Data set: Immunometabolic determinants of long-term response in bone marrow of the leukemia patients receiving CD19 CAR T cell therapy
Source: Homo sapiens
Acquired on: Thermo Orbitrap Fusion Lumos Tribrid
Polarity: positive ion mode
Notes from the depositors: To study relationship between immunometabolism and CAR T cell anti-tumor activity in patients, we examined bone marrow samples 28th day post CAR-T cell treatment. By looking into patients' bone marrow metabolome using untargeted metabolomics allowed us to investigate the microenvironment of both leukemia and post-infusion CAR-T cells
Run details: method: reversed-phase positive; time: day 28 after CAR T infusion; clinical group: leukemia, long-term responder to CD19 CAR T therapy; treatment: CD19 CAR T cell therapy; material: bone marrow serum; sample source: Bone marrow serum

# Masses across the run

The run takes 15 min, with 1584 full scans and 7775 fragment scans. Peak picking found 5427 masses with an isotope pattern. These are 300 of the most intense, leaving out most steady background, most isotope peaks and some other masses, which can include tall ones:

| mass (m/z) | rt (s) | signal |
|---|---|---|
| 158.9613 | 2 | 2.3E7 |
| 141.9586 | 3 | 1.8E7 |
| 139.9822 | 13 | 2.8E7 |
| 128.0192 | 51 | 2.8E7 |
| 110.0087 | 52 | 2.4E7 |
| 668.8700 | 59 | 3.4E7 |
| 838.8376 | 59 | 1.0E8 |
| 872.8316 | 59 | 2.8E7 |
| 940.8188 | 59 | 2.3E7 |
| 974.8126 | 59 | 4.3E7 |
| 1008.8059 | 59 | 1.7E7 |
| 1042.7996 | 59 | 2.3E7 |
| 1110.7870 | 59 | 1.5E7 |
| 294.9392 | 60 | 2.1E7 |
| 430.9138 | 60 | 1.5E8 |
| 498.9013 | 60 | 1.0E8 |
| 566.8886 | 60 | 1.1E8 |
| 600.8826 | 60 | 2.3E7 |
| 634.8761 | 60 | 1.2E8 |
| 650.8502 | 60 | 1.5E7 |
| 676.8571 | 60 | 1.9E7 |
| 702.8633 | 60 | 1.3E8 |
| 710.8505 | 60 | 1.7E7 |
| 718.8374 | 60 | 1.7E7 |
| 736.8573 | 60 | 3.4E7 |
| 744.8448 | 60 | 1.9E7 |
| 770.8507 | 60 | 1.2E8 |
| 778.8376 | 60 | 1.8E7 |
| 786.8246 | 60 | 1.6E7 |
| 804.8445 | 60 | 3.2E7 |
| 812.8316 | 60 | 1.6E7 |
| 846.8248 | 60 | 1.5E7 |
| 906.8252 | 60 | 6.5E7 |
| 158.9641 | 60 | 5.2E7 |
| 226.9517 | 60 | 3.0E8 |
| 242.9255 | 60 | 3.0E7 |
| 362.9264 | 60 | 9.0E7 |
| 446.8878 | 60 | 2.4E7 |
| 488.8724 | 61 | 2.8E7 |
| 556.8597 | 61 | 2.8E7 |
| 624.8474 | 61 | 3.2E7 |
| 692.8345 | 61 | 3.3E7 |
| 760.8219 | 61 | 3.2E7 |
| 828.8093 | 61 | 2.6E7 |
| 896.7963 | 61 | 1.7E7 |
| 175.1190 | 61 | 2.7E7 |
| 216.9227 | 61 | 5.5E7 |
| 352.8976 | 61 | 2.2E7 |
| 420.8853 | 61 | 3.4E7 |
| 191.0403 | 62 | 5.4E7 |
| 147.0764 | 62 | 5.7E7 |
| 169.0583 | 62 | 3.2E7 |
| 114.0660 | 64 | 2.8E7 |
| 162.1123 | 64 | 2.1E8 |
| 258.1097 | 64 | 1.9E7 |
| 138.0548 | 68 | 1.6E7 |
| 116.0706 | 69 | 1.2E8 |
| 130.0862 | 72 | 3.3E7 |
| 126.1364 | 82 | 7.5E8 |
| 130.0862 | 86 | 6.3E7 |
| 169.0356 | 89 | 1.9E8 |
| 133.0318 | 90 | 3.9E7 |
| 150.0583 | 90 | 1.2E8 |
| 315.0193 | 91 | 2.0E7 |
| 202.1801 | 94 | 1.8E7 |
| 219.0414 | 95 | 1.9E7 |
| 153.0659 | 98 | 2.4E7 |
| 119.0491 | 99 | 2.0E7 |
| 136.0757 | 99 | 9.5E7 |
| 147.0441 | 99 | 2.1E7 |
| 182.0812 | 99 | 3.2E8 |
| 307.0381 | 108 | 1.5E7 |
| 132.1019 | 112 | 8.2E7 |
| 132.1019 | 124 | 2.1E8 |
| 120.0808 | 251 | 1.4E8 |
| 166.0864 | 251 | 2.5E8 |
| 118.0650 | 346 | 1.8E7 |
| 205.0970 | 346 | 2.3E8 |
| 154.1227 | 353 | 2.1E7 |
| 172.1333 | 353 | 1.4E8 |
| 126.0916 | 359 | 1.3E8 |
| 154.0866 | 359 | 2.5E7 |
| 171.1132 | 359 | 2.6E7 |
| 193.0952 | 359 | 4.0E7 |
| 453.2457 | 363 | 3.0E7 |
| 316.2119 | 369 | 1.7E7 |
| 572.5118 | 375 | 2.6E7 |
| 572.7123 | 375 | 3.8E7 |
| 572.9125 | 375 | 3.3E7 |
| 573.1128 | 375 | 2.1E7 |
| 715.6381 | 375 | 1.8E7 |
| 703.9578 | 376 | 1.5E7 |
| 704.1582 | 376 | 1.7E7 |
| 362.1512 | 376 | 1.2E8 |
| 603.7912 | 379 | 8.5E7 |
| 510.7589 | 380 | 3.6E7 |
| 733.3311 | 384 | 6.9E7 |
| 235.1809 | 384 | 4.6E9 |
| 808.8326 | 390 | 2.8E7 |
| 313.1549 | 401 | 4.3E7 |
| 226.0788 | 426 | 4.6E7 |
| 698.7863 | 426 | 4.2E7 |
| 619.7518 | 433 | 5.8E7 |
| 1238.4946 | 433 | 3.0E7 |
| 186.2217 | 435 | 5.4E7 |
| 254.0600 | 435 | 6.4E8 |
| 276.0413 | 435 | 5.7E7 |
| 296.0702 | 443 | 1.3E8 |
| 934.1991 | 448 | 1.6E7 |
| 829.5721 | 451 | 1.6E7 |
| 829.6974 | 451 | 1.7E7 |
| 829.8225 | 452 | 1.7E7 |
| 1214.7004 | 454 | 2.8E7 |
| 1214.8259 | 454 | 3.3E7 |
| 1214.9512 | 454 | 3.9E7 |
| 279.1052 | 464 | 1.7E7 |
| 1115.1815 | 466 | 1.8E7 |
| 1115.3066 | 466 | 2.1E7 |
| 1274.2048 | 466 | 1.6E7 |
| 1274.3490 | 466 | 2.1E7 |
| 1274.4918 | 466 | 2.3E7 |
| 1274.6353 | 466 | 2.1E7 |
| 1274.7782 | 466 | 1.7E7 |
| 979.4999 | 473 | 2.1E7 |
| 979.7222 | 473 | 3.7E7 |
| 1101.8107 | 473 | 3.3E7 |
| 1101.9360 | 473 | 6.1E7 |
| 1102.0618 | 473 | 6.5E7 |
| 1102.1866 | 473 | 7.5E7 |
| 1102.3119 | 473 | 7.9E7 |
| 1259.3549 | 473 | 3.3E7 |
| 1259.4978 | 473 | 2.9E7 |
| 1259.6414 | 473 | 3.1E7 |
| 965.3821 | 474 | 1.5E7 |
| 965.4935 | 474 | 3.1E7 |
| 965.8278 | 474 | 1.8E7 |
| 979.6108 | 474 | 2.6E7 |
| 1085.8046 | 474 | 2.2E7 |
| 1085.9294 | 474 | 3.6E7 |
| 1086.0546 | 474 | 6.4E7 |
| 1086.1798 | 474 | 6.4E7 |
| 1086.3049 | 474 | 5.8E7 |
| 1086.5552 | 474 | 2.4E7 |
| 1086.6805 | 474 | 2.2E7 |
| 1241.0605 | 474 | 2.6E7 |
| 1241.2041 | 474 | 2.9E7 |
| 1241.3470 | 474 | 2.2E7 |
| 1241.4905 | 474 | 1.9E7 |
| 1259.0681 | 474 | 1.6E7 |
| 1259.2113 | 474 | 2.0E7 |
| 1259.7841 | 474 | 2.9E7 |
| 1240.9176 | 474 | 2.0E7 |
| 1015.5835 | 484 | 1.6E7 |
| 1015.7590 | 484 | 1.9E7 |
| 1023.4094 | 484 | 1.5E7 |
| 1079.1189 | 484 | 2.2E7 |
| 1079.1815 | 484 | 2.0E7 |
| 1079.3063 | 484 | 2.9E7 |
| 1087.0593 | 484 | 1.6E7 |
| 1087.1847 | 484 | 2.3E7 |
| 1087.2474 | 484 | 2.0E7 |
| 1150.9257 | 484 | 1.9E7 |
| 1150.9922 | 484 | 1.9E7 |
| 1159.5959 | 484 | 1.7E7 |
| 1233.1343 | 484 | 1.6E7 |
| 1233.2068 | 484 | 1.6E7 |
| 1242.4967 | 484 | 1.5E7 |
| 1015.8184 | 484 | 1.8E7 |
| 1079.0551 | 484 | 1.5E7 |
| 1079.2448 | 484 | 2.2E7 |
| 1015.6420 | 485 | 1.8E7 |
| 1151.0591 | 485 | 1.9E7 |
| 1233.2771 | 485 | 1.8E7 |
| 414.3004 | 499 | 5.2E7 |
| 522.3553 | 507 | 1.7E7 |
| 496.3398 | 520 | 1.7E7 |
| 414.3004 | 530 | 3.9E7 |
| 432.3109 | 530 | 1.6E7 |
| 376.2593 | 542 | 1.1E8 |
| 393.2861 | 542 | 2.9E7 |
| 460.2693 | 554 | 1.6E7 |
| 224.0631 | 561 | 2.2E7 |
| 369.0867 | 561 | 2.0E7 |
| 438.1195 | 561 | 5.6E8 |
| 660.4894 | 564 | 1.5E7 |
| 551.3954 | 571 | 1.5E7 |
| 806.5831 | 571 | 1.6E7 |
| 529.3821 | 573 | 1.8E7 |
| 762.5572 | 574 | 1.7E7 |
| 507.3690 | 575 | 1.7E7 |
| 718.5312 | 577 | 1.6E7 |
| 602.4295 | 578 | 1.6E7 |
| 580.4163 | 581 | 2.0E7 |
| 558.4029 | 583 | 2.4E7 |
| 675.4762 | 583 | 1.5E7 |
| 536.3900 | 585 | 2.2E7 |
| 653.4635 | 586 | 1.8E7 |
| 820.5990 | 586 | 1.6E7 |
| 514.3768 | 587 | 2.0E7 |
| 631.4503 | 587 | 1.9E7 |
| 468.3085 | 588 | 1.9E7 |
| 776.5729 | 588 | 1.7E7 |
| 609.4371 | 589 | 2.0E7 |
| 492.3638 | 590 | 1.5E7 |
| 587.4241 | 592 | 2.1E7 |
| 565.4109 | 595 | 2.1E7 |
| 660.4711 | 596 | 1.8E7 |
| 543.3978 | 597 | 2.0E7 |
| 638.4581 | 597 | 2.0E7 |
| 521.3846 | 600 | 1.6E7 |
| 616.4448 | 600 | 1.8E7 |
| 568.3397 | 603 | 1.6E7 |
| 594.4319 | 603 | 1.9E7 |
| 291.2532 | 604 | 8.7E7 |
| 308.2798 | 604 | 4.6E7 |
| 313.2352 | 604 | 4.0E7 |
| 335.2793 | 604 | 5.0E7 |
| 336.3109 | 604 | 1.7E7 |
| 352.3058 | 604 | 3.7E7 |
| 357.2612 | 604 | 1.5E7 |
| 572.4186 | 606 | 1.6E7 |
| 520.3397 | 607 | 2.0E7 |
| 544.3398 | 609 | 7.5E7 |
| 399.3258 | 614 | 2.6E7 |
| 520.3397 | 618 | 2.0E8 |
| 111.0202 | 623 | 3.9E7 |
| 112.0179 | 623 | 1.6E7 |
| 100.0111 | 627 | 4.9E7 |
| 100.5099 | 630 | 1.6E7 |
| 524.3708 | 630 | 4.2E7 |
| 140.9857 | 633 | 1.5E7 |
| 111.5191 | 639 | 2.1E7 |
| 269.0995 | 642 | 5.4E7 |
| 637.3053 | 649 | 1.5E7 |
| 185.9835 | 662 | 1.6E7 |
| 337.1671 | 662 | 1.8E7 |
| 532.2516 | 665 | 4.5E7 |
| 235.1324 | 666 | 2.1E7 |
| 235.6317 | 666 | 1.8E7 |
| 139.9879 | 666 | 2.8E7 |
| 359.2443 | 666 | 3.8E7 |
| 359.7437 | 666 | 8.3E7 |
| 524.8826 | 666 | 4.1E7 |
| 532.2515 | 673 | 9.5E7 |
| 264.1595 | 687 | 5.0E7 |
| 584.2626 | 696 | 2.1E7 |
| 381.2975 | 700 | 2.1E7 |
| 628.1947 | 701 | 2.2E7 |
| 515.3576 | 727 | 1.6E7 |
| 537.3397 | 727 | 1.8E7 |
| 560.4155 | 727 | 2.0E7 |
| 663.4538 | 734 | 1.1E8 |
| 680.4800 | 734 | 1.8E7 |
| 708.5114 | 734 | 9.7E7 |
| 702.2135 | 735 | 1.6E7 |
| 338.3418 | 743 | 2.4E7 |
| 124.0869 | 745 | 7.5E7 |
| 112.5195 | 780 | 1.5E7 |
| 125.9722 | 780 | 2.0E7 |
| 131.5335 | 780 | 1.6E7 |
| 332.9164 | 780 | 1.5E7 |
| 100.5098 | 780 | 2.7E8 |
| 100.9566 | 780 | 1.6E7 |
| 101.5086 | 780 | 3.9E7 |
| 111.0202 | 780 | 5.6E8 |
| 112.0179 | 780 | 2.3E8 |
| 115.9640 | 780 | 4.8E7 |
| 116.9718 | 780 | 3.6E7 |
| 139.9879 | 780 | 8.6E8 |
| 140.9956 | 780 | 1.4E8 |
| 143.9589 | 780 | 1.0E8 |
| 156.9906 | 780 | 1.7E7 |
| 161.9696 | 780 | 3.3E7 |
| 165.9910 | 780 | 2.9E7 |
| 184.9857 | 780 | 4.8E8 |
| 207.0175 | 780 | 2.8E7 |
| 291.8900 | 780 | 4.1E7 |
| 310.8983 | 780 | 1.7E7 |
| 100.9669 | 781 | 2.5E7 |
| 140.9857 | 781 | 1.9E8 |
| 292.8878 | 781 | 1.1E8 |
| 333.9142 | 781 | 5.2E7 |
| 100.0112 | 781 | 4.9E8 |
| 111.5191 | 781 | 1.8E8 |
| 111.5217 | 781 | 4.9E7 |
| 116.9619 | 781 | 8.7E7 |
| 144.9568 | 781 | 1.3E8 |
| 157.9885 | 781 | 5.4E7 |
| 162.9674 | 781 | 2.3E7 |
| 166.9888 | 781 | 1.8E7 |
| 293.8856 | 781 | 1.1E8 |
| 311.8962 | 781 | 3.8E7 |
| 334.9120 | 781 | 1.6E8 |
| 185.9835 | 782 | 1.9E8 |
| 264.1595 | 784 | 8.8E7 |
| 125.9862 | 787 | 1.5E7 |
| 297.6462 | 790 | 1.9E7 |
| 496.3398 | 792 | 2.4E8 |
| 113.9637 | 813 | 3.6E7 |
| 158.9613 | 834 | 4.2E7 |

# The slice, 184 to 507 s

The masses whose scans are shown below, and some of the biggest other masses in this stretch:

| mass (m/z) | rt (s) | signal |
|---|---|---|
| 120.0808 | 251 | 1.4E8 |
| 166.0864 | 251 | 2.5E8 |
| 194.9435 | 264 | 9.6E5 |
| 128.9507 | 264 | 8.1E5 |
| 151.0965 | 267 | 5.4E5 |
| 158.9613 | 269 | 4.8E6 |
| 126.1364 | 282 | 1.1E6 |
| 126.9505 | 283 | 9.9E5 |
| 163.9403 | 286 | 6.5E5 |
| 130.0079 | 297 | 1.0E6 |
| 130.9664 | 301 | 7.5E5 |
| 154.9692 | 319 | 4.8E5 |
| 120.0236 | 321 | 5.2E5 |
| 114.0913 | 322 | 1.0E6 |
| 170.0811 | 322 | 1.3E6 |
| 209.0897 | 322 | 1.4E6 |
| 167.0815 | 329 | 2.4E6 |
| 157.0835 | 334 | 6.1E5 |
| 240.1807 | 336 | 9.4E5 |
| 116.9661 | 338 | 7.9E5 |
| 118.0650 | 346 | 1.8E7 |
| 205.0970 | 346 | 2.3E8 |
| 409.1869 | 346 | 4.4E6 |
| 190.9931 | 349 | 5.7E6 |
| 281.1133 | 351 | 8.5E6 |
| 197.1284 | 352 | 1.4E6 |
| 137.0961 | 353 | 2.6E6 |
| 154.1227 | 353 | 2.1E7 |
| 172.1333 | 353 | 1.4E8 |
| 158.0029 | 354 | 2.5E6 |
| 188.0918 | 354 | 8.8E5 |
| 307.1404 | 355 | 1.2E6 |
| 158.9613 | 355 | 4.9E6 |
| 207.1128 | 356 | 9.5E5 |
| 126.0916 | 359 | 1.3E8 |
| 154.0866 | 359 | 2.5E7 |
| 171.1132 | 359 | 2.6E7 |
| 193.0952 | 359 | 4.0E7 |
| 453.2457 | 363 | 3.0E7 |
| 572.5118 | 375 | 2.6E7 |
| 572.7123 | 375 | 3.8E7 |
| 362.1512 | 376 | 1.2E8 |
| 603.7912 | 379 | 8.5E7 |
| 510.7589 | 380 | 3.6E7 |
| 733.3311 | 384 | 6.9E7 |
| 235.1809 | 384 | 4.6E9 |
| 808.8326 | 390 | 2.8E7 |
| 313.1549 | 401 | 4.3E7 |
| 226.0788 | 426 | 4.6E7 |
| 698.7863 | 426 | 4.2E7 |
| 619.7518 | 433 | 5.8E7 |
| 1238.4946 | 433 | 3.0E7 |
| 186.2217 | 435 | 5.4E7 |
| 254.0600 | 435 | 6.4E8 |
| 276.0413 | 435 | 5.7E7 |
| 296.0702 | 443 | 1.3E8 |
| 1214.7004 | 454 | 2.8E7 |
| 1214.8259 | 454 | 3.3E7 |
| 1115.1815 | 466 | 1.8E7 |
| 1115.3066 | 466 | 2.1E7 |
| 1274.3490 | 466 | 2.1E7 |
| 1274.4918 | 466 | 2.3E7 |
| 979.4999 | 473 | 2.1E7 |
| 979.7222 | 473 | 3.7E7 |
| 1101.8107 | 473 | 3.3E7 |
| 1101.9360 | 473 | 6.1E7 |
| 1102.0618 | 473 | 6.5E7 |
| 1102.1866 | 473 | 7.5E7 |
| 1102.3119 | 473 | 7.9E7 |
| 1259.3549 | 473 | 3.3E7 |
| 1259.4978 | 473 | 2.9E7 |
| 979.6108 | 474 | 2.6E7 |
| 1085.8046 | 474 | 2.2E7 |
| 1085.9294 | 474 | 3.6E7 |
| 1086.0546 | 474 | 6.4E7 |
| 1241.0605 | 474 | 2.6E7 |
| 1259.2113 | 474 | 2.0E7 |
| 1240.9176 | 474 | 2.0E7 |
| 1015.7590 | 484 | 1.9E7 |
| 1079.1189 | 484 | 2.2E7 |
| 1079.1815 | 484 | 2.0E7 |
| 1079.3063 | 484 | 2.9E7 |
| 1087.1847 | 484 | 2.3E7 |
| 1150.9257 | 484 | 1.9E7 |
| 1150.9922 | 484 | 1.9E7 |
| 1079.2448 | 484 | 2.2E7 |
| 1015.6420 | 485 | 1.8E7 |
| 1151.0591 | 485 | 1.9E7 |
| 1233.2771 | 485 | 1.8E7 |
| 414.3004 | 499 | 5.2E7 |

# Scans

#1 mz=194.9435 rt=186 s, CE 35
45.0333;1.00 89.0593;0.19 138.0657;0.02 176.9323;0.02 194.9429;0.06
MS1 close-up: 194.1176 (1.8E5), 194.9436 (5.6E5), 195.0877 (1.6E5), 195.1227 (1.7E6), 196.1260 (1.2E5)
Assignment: Candidate ion formulas, none certain: C6H5Cl2OS+ 0.09. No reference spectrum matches. The spectrum may be mixed.

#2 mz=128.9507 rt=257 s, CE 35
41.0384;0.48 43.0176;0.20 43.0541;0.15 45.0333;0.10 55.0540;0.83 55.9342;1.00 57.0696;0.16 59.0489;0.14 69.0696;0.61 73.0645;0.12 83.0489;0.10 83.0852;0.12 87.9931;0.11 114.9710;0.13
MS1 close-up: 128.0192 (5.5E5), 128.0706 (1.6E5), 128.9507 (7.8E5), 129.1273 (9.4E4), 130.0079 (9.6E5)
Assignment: Tentative composition C2H3Cl2O2+. The call may need more than this one scan. Much of the strong signal is not assigned to this ion.

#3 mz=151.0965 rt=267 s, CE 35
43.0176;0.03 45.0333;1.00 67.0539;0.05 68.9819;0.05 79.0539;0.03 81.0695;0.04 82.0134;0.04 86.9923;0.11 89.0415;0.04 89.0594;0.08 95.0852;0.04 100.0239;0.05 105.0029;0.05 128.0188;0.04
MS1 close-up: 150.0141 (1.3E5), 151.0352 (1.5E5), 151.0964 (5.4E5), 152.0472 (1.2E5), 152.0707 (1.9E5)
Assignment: Tentatively Triethylene glycol, OCCOCCOCCO or a related isomer (C6H14O4, [M+H]+). Confidence 0.52.
Chance of each structure for C6H14O4 [M+H]+:
  Triethylene glycol, OCCOCCOCCO (0.47)
  not listed (0.53)
Assigned peaks:
  89.0594: C4H9O2+ (loss of C2H6O2)
  67.0539: C5H7+
  45.0333: C2H5O+

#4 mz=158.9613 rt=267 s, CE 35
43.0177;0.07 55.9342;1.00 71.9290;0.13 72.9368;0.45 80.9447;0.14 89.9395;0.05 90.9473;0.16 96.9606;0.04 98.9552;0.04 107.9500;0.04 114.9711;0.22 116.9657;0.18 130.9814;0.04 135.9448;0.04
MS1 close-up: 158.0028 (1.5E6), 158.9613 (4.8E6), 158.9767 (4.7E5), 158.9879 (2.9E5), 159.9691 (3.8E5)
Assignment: Likely salt cluster ion. Confidence 0.80.

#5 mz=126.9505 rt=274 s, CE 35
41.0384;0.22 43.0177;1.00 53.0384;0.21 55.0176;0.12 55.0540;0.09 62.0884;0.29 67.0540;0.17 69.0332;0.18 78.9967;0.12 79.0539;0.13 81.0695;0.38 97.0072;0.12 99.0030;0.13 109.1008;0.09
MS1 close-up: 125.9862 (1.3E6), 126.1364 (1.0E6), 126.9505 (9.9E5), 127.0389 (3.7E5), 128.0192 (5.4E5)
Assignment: Formula: undetermined. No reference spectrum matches.

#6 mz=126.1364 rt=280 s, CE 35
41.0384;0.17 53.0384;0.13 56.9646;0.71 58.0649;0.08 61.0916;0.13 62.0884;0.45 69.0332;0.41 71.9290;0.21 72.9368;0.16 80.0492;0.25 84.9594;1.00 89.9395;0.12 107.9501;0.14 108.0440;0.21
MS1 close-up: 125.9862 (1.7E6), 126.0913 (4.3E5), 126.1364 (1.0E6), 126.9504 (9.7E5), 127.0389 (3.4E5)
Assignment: Formula: undetermined. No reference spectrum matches. The spectrum may be mixed.

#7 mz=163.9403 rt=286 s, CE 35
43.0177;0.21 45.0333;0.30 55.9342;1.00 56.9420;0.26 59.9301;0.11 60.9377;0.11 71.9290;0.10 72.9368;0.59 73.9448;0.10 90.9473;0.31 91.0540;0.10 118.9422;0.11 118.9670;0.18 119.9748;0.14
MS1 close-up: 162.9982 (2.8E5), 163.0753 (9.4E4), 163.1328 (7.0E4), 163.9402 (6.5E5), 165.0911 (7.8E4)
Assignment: Likely inorganic or metal-containing ion. Confidence 0.80.

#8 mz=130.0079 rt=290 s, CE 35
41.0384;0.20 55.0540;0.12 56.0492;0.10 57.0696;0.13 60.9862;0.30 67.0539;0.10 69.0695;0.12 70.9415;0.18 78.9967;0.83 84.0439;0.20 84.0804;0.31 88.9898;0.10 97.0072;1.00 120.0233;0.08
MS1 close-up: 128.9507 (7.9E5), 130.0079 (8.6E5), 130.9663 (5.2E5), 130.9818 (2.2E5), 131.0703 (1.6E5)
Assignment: Formula: undetermined. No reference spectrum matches.

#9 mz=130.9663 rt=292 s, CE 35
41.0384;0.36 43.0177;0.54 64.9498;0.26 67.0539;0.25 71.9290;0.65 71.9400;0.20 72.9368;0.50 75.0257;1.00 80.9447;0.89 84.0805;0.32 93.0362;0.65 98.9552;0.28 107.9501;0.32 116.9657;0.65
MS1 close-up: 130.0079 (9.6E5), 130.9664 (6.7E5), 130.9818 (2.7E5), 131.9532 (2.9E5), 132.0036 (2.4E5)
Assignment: Formula: undetermined. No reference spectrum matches.

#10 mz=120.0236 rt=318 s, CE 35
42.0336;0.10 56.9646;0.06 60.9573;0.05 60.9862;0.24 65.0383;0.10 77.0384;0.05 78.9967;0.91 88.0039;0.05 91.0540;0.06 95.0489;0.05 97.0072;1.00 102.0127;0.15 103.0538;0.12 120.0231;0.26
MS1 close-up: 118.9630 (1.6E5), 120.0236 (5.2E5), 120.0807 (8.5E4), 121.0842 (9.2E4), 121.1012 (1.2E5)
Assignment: Neutral losses: H2O to 102.0127. Small ions: 42.0336 C2H4N+. Formula: undetermined. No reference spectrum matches.

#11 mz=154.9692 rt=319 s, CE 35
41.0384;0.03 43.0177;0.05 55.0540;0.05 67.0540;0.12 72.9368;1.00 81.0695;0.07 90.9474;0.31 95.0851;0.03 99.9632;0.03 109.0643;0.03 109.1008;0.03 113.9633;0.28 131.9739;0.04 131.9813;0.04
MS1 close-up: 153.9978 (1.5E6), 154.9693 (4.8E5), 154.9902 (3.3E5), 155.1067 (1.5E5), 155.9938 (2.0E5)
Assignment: Formula: undetermined. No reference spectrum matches. The spectrum may be mixed.

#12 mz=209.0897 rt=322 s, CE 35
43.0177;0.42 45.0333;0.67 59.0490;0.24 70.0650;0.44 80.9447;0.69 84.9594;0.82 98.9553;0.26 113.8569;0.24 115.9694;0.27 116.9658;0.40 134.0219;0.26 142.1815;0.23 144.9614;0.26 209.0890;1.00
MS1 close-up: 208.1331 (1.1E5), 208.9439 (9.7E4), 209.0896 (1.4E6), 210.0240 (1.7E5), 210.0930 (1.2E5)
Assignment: The ion is C8H14N2NaO3+. This ion alone may not settle the call. Much of the strong signal is not assigned to this ion.

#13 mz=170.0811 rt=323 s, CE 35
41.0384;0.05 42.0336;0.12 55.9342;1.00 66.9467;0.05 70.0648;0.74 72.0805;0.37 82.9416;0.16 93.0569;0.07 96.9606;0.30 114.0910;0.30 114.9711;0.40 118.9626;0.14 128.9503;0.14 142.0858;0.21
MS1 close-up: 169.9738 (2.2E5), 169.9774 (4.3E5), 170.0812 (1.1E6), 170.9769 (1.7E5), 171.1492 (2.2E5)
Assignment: Tentative composition C8H12NO3+. Much of the strong signal is not assigned to this ion.

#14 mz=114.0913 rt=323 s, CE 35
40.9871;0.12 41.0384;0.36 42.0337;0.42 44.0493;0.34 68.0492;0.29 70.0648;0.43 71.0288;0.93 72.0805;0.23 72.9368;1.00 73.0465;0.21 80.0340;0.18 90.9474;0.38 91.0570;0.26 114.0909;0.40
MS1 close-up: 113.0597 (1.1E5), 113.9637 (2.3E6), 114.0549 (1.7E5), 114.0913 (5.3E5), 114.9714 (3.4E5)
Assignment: Tentative composition C6H12NO+. Much of the strong signal is not assigned to this ion. The spectrum may be mixed.

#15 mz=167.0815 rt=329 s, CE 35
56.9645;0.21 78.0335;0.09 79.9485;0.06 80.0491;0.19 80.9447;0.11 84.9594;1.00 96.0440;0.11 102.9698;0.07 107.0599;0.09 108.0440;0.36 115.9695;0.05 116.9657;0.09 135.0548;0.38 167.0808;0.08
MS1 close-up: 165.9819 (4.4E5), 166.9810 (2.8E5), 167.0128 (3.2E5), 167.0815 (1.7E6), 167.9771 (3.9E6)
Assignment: Tentative composition C8H11N2O2+. The call may need more than this one scan. Much of the strong signal is not assigned to this ion.

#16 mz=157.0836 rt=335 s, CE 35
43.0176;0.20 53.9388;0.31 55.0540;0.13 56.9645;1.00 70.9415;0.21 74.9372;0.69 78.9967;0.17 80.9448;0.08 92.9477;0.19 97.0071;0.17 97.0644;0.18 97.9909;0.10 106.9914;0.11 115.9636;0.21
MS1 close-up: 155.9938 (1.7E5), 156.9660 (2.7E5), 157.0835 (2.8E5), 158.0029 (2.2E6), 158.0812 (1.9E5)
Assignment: Tentative composition C6H14NaO3+. The call may need more than this one scan. Much of the strong signal is not assigned to this ion. The spectrum may be mixed.

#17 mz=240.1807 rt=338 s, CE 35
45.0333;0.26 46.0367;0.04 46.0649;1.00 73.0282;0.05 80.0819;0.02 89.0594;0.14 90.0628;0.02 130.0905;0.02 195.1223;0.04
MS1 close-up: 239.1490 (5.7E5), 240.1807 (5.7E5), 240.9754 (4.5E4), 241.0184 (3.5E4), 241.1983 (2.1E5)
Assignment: Tentative composition C10H26NO5+. The call may need more than this one scan. Confidence 0.81.
Assigned peaks:
  89.0594: C4H9O2+
  73.0282: C3H5O2+
  45.0333: C2H5O+

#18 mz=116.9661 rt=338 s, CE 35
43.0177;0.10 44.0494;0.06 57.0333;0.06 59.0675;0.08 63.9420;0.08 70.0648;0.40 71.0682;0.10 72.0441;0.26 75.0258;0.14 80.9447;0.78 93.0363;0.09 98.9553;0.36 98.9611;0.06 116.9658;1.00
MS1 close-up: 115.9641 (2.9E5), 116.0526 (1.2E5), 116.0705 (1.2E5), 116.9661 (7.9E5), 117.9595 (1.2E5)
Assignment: Likely inorganic or metal-containing ion. This scan alone may not settle the call. Confidence 0.78.

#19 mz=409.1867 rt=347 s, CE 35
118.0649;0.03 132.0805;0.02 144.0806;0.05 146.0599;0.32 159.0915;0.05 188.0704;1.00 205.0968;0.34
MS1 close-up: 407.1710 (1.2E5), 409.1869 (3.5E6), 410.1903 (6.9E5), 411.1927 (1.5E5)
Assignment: The ion is C22H25N4O4+. Confidence 0.99. Likely class: Indoles and derivatives.
Assigned peaks:
  205.0968: C11H13N2O2+
  188.0704: C11H10NO2+
  159.0915: C10H11N2+
  146.0599: C9H8NO+
  144.0806: C10H10N+

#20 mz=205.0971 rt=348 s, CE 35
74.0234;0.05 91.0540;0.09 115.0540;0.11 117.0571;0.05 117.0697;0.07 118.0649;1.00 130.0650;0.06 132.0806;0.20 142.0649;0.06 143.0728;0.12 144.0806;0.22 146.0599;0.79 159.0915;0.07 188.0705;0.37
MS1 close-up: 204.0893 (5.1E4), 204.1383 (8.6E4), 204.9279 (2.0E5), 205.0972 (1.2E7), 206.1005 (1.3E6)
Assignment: Putatively Tryptophan (C11H12N2O2, [M+H]+): NC(Cc1c[nH]c2ccccc12)C(=O)O. Class: Organoheterocyclic compounds > Indoles and derivatives.
Assigned peaks:
  188.0705: C11H10NO2+ (loss of NH3)
  159.0915: C10H11N2+ tryptophan immonium
  146.0599: C9H8NO+ (loss of C2H5NO)
  144.0806: C10H10N+ (loss of CH3NO2)
  143.0728: C10H9N+•
  142.0649: C10H8N+ (loss of CH5NO2)
  132.0806: C9H10N+ (piece *Cc1c[nH]c2ccccc12)
  130.0650: C9H8N+ indolylmethyl (quinolinium)
  118.0649: C8H8N+ (piece *c1c[nH]c2ccccc12)
  117.0697: C9H9+ (loss of C2H4N2O2)
  115.0540: C9H7+ (loss of C2H6N2O2)
  91.0540: C7H7+
  74.0234: C2H4NO2+

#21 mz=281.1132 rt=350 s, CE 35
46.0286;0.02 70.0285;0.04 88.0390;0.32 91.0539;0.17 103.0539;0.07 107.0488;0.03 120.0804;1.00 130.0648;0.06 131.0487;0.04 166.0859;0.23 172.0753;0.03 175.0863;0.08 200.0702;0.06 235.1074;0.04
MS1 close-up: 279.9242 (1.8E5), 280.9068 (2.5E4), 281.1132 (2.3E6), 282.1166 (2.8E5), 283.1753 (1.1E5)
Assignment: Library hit: Asp-Phe; C13H16N2O5; [M+H]+; NC(CC(=O)O)C(O)=NC(Cc1ccccc1)C(=O)O. No standard was run, so an isomer is possible. (Organic acids and derivatives > Carboxylic acids and derivatives).
Assigned peaks:
  235.1074: C12H15N2O3+ (loss of CH2O2)
  200.0702: C12H10NO2+
  175.0863: C10H11N2O+
  172.0753: C11H10NO+
  166.0859: C9H12NO2+
  131.0487: C9H7O+
  130.0648: C9H8N+
  120.0804: C8H10N+ phenylalanine immonium
  107.0488: C7H7O+
  103.0539: C8H7+
  91.0539: C7H7+ benzyl/tropylium
  88.0390: C3H6NO2+
  70.0285: C3H4NO+
  46.0286: CH4NO+

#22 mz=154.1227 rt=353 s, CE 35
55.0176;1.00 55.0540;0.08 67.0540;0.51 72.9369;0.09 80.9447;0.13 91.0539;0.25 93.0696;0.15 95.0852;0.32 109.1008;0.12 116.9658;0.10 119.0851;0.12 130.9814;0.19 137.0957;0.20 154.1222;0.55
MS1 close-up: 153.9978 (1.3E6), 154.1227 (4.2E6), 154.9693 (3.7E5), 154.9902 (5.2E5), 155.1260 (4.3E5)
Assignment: The ion is C9H16NO+. Confidence 1.00.
Assigned peaks:
  154.1222: precursor
  137.0957: C9H13O+ (loss of NH3)
  119.0851: C9H11+ (loss of H2O + NH3)
  109.1008: C8H13+ (loss of CH3NO)
  95.0852: C7H11+ (loss of C2H5NO)
  93.0696: C7H9+ (loss of C2H7NO)
  91.0539: C7H7+
  67.0540: C5H7+ (loss of C4H9NO)
  55.0540: C4H7+ (loss of C5H9NO)
  55.0176: C3H3O+ (loss of C6H13N)

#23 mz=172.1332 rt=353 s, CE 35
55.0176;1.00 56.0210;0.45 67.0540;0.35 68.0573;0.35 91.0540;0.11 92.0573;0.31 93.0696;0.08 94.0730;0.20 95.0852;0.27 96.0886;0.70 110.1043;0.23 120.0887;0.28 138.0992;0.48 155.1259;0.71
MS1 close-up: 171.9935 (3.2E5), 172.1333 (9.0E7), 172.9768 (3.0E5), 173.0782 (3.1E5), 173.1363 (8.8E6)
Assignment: The ion is C9H18NO2+. Much of the strong signal is not assigned to this ion.

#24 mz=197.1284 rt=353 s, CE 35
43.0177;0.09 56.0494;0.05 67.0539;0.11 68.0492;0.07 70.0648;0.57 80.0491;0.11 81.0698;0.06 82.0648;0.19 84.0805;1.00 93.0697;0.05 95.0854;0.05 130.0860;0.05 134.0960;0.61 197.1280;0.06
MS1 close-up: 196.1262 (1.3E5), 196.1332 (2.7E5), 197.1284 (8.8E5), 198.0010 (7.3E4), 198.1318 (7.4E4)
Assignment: Ion C10H17N2O2+, likely [M+H]+ of C10H16N2O2; structure open. Confidence 0.94. Likely class: Carboxylic acids and derivatives.
Chance of each structure for C10H16N2O2 [M+H]+:
  alpha-Amino-1H-pyrrole-1-hexanoic acid, NC(CCCCn1cccc1)C(=O)O (0.36)
  C=CC#CNCCCCC(N)C(=O)O (in silico) (0.08)
  not listed (0.56)
Assigned peaks:
  197.1280: precursor
  134.0960: C9H12N+ (loss of CH5NO2)
  130.0860: C6H12NO2+ (loss of C4H5N)
  95.0854: C7H11+
  93.0697: C7H9+
  84.0805: C5H10N+
  82.0648: C5H8N+
  81.0698: C6H9+
  80.0491: C5H6N+
  70.0648: C4H8N+
  68.0492: C4H6N+
  67.0539: C5H7+
  56.0494: C3H6N+
  43.0177: C2H3O+

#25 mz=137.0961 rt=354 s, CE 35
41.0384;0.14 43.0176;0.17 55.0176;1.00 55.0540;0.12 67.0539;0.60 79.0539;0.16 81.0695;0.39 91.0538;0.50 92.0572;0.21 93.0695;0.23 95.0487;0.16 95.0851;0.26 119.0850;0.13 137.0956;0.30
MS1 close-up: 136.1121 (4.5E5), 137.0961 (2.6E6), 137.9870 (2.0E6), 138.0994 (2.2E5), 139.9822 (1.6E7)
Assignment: Appears at about the same time as scan 22, whose fragments include this mass, so it may be a piece formed before the scan. Without that clue: The ion is C9H13O+. May be an in-source fragment. Confidence 0.99.
Assigned peaks:
  137.0956: precursor
  119.0850: C9H11+ (loss of H2O)
  95.0851: C7H11+ (loss of C2H2O)
  95.0487: C6H7O+ (loss of C3H6)
  93.0695: C7H9+ (loss of C2H4O)
  91.0538: C7H7+ (loss of C2H6O)
  81.0695: C6H9+ (loss of C3H4O)
  79.0539: C6H7+ (loss of C3H6O)
  67.0539: C5H7+ (loss of C4H6O)
  55.0540: C4H7+ (loss of C5H6O)
  55.0176: C3H3O+ (loss of C6H10)
  43.0176: C2H3O+ (loss of C7H10)
  41.0384: C3H5+ (loss of C6H8O)

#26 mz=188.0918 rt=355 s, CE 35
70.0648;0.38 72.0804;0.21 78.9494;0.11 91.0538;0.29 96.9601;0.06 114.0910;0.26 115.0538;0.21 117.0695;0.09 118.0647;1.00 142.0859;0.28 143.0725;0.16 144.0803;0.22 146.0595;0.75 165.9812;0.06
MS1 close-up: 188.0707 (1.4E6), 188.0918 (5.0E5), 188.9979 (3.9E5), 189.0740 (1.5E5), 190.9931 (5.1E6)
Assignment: Tentative composition C8H14NO4+. The spectrum may be mixed.

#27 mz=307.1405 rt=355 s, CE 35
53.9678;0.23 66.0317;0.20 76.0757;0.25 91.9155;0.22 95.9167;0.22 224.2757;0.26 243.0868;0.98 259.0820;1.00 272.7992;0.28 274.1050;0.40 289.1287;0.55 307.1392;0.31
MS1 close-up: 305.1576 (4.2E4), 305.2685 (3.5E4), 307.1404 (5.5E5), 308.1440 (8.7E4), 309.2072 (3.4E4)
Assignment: Ion C14H19N4O4+, likely [M+H]+ of C14H18N4O4; structure open. Confidence 0.92. Likely class: Phenol ethers.
Chance of each structure for C14H18N4O4 [M+H]+:
  Trimethoprim impurity c, COc1cc(C(O)c2cnc(N)nc2N)cc(OC)c1OC (0.36)
  COc1cc(Cc2cnc(=N)n(O)c2N)cc(OC)c1OC (0.04)
  not listed (0.60)
Assigned peaks:
  307.1392: precursor
  289.1287: C14H17N4O3+ (loss of H2O)
  274.1050: C13H14N4O3+•
  259.0820: C12H11N4O3+
  243.0868: C12H11N4O2+
  76.0757: C3H10NO+

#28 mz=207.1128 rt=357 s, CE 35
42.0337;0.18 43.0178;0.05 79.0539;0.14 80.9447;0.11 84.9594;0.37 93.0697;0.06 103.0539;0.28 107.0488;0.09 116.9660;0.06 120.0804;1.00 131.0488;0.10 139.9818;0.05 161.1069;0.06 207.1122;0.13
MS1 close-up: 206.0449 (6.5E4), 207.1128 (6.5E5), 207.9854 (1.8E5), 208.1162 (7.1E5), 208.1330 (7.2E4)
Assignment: Small ions: 161.1069 C10H13N2+, 120.0804 C8H10N+, 107.0488 C7H7O+, 103.0539 C8H7+, 93.0697 C7H9+, 79.0539 C6H7+, 43.0178 C2H3O+, 42.0337 C2H4N+. Formula: undetermined. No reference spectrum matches.

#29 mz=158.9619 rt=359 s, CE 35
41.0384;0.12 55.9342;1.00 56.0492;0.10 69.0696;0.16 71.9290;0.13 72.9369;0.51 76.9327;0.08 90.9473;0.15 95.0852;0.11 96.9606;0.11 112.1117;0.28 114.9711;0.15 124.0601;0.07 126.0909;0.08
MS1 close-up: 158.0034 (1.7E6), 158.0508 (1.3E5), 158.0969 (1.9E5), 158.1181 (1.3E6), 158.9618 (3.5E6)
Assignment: Likely salt cluster ion. Confidence 0.80.

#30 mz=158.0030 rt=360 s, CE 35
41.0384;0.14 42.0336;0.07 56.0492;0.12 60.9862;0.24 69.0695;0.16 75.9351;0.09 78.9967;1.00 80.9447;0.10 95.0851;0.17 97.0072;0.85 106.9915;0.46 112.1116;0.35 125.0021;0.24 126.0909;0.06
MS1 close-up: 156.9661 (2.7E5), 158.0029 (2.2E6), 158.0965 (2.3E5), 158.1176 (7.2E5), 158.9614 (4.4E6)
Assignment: Small ions: 42.0336 C2H4N+. Formula: undetermined. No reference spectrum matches.

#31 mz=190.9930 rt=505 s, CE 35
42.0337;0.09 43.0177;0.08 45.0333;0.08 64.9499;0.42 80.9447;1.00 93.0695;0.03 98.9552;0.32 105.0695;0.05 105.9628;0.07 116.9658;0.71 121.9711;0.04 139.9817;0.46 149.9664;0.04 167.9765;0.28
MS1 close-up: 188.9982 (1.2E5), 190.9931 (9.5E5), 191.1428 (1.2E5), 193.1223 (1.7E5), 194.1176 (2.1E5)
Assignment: Likely inorganic or metal-containing ion. Confidence 0.80.

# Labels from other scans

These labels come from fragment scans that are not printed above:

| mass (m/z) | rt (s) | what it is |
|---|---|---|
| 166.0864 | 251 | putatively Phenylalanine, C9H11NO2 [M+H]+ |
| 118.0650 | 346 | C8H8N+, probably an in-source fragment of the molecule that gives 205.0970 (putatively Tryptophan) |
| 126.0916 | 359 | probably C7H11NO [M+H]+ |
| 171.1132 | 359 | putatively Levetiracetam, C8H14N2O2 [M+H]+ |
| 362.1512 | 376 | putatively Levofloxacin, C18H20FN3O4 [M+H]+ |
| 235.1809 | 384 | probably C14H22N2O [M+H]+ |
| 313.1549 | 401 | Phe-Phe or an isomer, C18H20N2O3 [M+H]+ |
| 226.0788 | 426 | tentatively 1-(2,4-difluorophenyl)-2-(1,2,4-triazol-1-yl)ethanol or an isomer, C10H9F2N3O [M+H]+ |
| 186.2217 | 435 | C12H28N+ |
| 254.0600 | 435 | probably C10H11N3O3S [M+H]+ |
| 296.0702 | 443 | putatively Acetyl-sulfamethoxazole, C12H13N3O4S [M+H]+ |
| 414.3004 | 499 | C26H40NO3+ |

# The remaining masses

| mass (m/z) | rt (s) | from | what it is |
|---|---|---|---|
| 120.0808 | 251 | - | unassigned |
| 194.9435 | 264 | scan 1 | unassigned |
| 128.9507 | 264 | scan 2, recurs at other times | tentatively C2H3Cl2O2+ (the spectrum may be mixed) (perhaps background, or a peak's tail) |
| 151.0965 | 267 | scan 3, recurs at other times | tentatively Triethylene glycol or an isomer, C6H14O4 [M+H]+, usually a lab contaminant (perhaps background, or a peak's tail) |
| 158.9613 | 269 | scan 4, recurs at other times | probably a salt cluster ion (perhaps background, or a peak's tail) |
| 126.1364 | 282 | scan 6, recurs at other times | unassigned (perhaps background, or a peak's tail) |
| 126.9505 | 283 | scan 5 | unassigned |
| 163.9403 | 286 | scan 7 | probably an inorganic or metal-containing ion |
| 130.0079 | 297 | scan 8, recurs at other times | unassigned (perhaps background, or a peak's tail) |
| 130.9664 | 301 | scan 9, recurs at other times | unassigned (perhaps background, or a peak's tail) |
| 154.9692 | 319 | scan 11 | unassigned |
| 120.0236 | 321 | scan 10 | unassigned |
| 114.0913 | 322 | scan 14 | tentatively C6H12NO+ (the spectrum may be mixed) |
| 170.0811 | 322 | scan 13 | tentatively C8H12NO3+ (the spectrum may be mixed) |
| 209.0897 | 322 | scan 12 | probably C8H14N2NaO3+ (the spectrum may be mixed) |
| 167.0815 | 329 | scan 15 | tentatively C8H11N2O2+ (the spectrum may be mixed) |
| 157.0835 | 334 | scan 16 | tentatively C6H14NaO3+ (the spectrum may be mixed) |
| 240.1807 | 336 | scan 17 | tentatively C10H26NO5+ |
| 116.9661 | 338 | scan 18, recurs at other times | probably an inorganic or metal-containing ion (perhaps background, or a peak's tail) |
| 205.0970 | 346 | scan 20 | putatively Tryptophan, C11H12N2O2 [M+H]+ |
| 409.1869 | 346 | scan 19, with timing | probably [2M+H]+ of the molecule that gives 205.0970 (putatively Tryptophan) |
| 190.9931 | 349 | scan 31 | probably an inorganic or metal-containing ion |
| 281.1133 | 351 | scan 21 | putatively Asp-Phe, C13H16N2O5 [M+H]+ |
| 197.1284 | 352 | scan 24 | probably C10H16N2O2 [M+H]+ |
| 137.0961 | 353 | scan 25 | C9H13O+ |
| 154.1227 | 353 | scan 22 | C9H16NO+ |
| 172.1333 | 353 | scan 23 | probably C9H18NO2+ (the spectrum may be mixed) |
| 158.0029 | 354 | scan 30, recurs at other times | unassigned (perhaps background, or a peak's tail) |
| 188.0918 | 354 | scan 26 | tentatively C8H14NO4+ (the spectrum may be mixed) |
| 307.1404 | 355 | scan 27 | probably C14H18N4O4 [M+H]+ |
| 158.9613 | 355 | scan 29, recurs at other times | probably a salt cluster ion (perhaps background, or a peak's tail) |
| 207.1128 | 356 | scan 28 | unassigned |
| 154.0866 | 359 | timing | probably [M+H-NH3]+ of the molecule that gives 171.1132 (putatively Levetiracetam) |
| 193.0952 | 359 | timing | probably [M+Na]+ of the molecule that gives 171.1132 (putatively Levetiracetam) |
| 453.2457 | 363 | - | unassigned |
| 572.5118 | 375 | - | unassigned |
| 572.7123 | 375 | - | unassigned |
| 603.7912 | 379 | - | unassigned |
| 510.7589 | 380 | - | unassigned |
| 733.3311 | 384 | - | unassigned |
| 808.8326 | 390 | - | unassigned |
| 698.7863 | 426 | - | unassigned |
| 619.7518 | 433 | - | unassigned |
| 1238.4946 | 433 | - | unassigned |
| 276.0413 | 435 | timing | probably [M+Na]+ of the molecule that gives 254.0600 (C10H11N3O3S) |
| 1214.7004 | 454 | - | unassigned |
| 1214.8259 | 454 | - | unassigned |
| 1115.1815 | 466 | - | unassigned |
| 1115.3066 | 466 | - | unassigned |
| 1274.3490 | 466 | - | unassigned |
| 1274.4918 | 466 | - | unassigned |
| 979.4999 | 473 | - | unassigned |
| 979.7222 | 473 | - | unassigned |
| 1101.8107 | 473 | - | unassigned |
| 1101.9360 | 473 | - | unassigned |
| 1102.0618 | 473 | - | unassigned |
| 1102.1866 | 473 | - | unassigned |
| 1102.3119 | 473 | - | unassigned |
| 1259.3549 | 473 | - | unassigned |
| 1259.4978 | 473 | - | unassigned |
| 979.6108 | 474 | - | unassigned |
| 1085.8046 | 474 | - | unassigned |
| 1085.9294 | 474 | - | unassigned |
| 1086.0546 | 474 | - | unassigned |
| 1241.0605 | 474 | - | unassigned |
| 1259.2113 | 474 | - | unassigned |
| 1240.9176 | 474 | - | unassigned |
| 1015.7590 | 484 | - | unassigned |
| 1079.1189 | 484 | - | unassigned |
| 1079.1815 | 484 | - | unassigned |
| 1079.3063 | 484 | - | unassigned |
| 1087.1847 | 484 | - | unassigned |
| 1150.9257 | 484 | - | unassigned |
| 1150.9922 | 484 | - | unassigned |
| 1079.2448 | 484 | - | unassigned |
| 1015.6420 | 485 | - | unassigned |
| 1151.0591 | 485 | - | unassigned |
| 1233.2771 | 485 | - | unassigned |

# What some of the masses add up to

- At 346 s, 3 masses probably come from one molecule, putatively Tryptophan (C11H12N2O2): 205.0970 [M+H]+, 409.1869 [2M+H]+ and 118.0650 fragment.
- At 359 s, 3 masses probably come from one molecule, putatively Levetiracetam (C8H14N2O2): 171.1132 [M+H]+, 193.0952 [M+Na]+ and 154.0866 [M+H-NH3]+.
- At 435 s, 2 masses probably come from one molecule, C10H11N3O3S: 254.0600 [M+H]+ and 276.0413 [M+Na]+.